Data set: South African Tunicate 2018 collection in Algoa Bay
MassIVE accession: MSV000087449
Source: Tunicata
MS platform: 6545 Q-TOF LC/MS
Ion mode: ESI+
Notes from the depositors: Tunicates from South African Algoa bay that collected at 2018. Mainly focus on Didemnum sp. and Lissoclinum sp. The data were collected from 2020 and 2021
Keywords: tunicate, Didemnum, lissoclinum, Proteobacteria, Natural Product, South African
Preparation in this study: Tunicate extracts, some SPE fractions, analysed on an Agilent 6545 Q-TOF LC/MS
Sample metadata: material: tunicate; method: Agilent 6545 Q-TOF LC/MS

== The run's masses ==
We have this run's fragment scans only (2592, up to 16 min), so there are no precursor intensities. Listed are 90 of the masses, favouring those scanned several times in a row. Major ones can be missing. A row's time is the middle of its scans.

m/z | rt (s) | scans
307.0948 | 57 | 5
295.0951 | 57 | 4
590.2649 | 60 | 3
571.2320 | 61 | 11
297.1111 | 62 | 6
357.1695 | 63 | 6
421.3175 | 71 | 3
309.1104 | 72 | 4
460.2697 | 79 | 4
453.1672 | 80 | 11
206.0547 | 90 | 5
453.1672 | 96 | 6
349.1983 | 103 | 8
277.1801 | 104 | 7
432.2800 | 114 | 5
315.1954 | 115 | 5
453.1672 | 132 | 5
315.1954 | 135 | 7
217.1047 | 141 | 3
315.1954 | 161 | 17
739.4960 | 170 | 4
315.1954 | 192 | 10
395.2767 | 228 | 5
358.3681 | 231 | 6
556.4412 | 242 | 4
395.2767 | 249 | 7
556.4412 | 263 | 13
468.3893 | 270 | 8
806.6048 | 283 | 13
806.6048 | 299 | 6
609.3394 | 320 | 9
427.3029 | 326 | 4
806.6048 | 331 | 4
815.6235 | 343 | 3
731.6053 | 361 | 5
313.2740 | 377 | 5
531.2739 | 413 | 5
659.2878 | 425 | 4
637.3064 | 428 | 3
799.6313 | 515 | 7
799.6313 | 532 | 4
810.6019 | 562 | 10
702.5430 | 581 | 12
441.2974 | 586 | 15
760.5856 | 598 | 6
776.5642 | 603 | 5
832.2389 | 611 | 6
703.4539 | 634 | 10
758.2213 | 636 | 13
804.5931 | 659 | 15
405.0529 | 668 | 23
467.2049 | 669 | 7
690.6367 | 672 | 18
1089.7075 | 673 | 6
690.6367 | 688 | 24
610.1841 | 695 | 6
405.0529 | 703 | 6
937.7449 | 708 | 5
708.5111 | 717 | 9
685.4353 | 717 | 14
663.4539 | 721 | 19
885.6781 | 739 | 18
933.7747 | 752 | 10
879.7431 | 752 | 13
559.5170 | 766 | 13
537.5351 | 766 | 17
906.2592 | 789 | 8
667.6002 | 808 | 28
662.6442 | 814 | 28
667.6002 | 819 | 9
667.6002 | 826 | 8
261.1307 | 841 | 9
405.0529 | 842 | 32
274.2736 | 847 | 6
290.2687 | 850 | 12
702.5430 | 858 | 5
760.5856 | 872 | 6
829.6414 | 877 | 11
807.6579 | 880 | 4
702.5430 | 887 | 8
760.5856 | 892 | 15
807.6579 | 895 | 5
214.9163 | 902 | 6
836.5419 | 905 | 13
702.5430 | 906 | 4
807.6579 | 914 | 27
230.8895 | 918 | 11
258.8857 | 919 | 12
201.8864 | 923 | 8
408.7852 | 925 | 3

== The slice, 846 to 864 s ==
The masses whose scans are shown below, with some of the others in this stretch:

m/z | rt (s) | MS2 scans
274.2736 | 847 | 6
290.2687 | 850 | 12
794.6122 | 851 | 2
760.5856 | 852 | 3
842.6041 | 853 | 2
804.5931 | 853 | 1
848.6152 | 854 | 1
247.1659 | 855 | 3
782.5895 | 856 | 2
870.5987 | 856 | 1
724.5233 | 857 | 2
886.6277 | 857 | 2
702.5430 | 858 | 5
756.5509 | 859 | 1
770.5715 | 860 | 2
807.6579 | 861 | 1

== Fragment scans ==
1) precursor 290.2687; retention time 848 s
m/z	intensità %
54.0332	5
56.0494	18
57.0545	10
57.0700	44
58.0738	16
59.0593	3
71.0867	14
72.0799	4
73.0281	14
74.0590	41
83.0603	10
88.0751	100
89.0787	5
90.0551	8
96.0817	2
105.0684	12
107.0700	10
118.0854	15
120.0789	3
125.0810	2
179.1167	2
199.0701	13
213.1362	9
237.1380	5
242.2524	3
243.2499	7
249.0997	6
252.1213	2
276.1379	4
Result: Ion C16H36NO3+, likely [M+H]+ of C16H35NO3; structure open.
Peak formulas, by exact mass:
  118.0854 C5H12NO2+
  107.0700 C4H11O3+
  90.0551 C3H8NO2+
  88.0751 C4H10NO+
  74.0590 C3H8NO+
  73.0281 C3H5O2+
  57.0700 C4H9+
  56.0494 C3H6N+
  54.0332 C3H4N+

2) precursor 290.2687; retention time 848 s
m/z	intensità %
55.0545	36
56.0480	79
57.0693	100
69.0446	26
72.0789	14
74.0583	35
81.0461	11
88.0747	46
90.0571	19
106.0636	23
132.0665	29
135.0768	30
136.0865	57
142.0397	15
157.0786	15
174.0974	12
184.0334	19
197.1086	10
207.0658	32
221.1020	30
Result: Ion C16H36NO3+, likely [M+H]+ of C16H35NO3; structure open. Much of the strong signal is not assigned to this ion.

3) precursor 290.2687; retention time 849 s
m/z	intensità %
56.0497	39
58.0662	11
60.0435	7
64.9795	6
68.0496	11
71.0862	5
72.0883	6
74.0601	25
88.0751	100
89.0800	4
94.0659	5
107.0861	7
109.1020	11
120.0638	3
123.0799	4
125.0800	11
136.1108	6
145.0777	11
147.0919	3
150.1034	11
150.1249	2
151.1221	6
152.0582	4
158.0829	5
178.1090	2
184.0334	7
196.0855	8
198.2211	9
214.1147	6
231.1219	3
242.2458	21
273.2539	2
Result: Tentative composition C16H36NO3+.
Peak formulas, by exact mass:
  198.2211 C13H28N+ (loss of C3H8O3)
  123.0799 C8H11O+
  109.1020 C8H13+
  107.0861 C8H11+
  94.0659 C6H8N+
  88.0751 C4H10NO+
  74.0601 C3H8NO+
  71.0862 C5H11+
  68.0496 C4H6N+
  60.0435 C2H6NO+
  56.0497 C3H6N+

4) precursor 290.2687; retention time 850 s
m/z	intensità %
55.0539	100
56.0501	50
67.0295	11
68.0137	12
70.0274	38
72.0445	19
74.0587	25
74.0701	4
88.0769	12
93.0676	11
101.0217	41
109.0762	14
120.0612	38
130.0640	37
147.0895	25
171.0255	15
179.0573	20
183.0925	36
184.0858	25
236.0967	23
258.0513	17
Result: The ion is C16H36NO3+. This scan alone may not settle the call.

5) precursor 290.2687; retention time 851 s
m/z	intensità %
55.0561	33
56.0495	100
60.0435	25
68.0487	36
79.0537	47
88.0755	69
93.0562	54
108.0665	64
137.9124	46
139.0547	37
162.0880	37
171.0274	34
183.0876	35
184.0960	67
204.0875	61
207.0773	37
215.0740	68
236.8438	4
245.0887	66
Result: Tentative composition C16H36NO3+. Much of the strong signal is not assigned to this ion.

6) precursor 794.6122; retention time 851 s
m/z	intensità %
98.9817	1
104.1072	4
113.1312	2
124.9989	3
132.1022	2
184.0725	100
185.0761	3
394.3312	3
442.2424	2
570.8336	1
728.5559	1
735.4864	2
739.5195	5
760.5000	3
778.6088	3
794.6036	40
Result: Ion C46H85NO7P+, likely [M+H]+ of C46H84NO7P; structure open. Likely class: Glycerophospholipids.
Peak formulas, by exact mass:
  794.6036 C46H85NO7P+ (precursor)
  184.0725 C5H15NO4P+

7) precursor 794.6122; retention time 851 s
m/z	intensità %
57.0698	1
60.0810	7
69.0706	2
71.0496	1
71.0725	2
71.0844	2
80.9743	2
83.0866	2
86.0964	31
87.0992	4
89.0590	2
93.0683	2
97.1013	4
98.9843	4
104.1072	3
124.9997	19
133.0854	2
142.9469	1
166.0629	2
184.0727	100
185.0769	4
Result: Fragments with one fitting formula: 86.0964 C5H12N+, 60.0810 C3H10N+.

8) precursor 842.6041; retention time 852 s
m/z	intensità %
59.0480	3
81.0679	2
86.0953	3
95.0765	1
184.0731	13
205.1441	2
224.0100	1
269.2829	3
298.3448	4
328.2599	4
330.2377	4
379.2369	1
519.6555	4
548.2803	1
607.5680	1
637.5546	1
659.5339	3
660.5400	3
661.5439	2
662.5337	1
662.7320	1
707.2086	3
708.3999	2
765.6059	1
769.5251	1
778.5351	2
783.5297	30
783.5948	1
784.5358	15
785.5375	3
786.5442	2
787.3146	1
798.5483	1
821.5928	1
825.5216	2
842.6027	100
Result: Tentatively the lipid PC O-40:6 (C48H86NO7P, [M+Na]+).
Peak formulas, by exact mass:
  842.6027 C48H86NNaO7P+ (precursor)
  786.5442 C44H78NNaO7P+ (loss of C4H8)
  783.5297 C45H77NaO7P+ (loss of C3H9N)
  328.2599 C20H35NNaO+
  269.2829 C18H37O+
  205.1441 C10H21O4+

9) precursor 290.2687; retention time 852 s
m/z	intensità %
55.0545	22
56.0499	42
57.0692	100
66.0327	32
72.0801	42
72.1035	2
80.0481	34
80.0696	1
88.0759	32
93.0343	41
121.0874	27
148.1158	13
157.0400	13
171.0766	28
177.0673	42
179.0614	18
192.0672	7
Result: The ion is C16H36NO3+.

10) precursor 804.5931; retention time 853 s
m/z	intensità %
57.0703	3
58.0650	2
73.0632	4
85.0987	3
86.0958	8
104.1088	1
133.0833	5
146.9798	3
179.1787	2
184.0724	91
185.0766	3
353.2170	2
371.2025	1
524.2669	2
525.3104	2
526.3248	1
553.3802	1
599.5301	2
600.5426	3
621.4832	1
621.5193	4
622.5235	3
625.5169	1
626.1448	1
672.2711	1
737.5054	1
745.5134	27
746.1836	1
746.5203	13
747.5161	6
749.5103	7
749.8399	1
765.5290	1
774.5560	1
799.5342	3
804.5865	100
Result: Tentative composition C45H84NNaO7P+.
Peak formulas, by exact mass:
  804.5865 C45H84NNaO7P+ (precursor)
  746.5203 C42H76NaO7P+•
  745.5134 C42H75NaO7P+ (loss of C3H9N)
  86.0958 C5H12N+

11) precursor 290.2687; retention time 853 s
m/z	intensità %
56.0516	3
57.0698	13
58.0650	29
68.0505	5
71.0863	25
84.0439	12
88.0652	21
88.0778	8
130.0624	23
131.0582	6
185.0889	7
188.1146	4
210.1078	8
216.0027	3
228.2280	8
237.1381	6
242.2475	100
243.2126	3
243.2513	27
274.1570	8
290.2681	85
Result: Tentative composition C16H36NO3+.
Peak formulas, by exact mass:
  290.2681 C16H36NO3+ (precursor)
  242.2475 C15H32NO+ (loss of CH4O2)
  84.0439 C4H6NO+
  71.0863 C5H11+
  58.0650 C3H8N+
  57.0698 C4H9+
Structure candidates for C16H32O3 [M+NH4]+, most likely first:
  hydroxyhexadecanoate, CCCCCCCCCCCCCCC(O)C(=O)O 0.11
  other 0.89

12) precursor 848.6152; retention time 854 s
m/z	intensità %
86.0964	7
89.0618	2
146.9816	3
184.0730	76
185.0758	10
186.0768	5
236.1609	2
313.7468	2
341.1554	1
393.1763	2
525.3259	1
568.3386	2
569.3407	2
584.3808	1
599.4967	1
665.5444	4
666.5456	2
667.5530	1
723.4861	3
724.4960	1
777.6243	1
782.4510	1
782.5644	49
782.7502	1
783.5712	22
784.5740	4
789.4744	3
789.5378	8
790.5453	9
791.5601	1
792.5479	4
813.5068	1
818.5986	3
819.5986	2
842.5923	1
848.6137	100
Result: Tentative composition C49H87NO8P+.
Peak formulas, by exact mass:
  848.6137 C49H87NO8P+ (precursor)
  783.5712 C48H80O6P+
  184.0730 C5H15NO4P+
  86.0964 C5H12N+

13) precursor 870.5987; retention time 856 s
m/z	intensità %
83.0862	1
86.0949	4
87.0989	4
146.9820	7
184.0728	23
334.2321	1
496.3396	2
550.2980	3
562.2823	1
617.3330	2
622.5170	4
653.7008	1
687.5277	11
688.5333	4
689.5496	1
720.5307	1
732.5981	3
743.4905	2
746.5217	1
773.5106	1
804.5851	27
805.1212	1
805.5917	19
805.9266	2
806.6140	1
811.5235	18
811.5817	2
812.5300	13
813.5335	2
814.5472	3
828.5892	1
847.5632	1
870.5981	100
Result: Ion C49H86NNaO8P+, likely [M+Na]+ of C49H86NO8P; structure open. Likely class: Glycerophospholipids.
Peak formulas, by exact mass:
  870.5981 C49H86NNaO8P+ (precursor)
  812.5300 C46H78NaO8P+•
  811.5235 C46H77NaO8P+ (loss of C3H9N)
  146.9820 C2H5NaO4P+
  83.0862 C6H11+

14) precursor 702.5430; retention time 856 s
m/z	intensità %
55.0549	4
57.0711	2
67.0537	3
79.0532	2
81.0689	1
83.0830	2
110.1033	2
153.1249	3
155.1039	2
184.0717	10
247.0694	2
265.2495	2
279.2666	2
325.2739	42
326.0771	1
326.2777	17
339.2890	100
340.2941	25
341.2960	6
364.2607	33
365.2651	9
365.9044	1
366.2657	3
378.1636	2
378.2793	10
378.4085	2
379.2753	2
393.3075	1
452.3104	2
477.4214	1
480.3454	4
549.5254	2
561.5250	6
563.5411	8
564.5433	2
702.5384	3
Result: The ion is C39H77NO7P+. Likely class: Glycerophospholipids.
Peak formulas, by exact mass:
  702.5384 C39H77NO7P+ (precursor)
  563.5411 C37H71O3+
  561.5250 C37H69O3+
  378.2793 C26H36NO+
  364.2607 C18H39NO4P+
  339.2890 C21H39O3+
  325.2739 C20H37O3+
  55.0549 C4H7+

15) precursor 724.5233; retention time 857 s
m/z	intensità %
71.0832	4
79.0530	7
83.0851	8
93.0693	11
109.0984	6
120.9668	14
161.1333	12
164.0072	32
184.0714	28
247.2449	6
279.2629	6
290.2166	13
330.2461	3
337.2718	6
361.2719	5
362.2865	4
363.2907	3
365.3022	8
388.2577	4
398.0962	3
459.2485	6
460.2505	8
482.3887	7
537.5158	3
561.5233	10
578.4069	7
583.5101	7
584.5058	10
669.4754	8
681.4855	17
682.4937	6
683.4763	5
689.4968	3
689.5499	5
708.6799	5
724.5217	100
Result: Tentative composition C39H76NNaO7P+.
Peak formulas, by exact mass:
  724.5217 C39H76NNaO7P+ (precursor)
  681.4855 C37H71NaO7P+ (loss of C2H5N)
  388.2577 C18H40NNaO4P+
  365.3022 C21H42NaO3+
  363.2907 C23H39O3+
  161.1333 C12H17+
  93.0693 C7H9+
  83.0851 C6H11+

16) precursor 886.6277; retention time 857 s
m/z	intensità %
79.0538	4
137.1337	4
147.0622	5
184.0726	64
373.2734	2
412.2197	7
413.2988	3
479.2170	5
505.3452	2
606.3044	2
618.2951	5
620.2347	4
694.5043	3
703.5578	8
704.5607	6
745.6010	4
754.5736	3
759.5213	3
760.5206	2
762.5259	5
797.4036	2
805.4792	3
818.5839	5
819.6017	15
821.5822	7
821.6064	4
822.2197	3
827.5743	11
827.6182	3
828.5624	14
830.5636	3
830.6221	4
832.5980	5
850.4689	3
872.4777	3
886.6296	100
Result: Level 4: C52H89NO8P+.
Peak formulas, by exact mass:
  886.6296 C52H89NO8P+ (precursor)
  832.5980 C52H83NO5P+ (loss of 3 H2O)
  828.5624 C49H81O8P+•
  821.6064 C48H86O8P+ (loss of C4H3N)
  821.5822 C51H82O6P+
  818.5839 C51H81NO5P+
  479.2170 C25H36O7P+
  184.0726 C5H15NO4P+
  79.0538 C6H7+

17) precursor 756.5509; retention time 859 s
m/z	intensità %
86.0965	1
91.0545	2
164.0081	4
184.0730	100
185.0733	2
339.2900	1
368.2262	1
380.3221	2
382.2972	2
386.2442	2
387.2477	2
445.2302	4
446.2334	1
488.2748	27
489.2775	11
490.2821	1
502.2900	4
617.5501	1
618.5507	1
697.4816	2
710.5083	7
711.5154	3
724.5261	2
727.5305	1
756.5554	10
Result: phosphatidylcholine; PC 34:3; C42H78NO8P; [M+H]+.
Peak formulas, by exact mass:
  756.5554 C42H79NO8P+ (precursor)
  710.5083 C40H73NO7P+ (loss of C2H6O)
  488.2748 C24H43NO7P+
  184.0730 C5H15NO4P+

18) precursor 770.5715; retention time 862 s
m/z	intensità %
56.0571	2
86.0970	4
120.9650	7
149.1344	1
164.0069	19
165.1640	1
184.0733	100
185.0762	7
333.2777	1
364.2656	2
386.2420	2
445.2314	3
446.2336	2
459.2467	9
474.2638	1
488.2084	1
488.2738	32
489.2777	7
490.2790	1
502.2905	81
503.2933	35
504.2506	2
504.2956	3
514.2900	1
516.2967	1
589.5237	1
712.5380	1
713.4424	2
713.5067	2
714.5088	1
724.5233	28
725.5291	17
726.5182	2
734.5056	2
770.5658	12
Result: Tentative composition C43H81NO8P+. This scan alone may not settle the call.
Peak formulas, by exact mass:
  770.5658 C43H81NO8P+ (precursor)
  724.5233 C41H75NO7P+ (loss of C2H6O)
  502.2905 C25H45NO7P+
  184.0733 C5H15NO4P+

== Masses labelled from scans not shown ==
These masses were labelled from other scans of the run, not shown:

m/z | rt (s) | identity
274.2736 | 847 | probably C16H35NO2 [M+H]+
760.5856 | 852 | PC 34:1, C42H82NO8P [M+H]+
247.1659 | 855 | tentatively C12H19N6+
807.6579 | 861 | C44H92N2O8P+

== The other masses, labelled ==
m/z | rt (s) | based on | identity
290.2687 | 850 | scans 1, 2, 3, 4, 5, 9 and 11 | probably C16H35NO3 [M+H]+
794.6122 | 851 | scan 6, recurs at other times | probably C46H84NO7P [M+H]+ (perhaps background, or a peak's tail)
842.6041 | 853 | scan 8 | tentatively PC O-40:6, C48H86NO7P [M+Na]+
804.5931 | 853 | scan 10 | tentatively C45H84NNaO7P+
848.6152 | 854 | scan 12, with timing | probably [M+H]+ of the molecule that gives 870.5987 (C49H86NO8P)
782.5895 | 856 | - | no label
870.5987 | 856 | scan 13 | probably C49H86NO8P [M+Na]+
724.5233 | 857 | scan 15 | tentatively C39H76NNaO7P+
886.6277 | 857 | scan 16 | C52H89NO8P+
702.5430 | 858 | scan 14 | C39H77NO7P+
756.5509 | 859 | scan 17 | PC 34:3, C42H78NO8P [M+H]+
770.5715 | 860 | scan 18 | tentatively C43H81NO8P+

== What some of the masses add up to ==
- At 856 s, 2 masses probably come from one molecule, C49H86NO8P: 870.5987 [M+Na]+ and 848.6152 [M+H]+.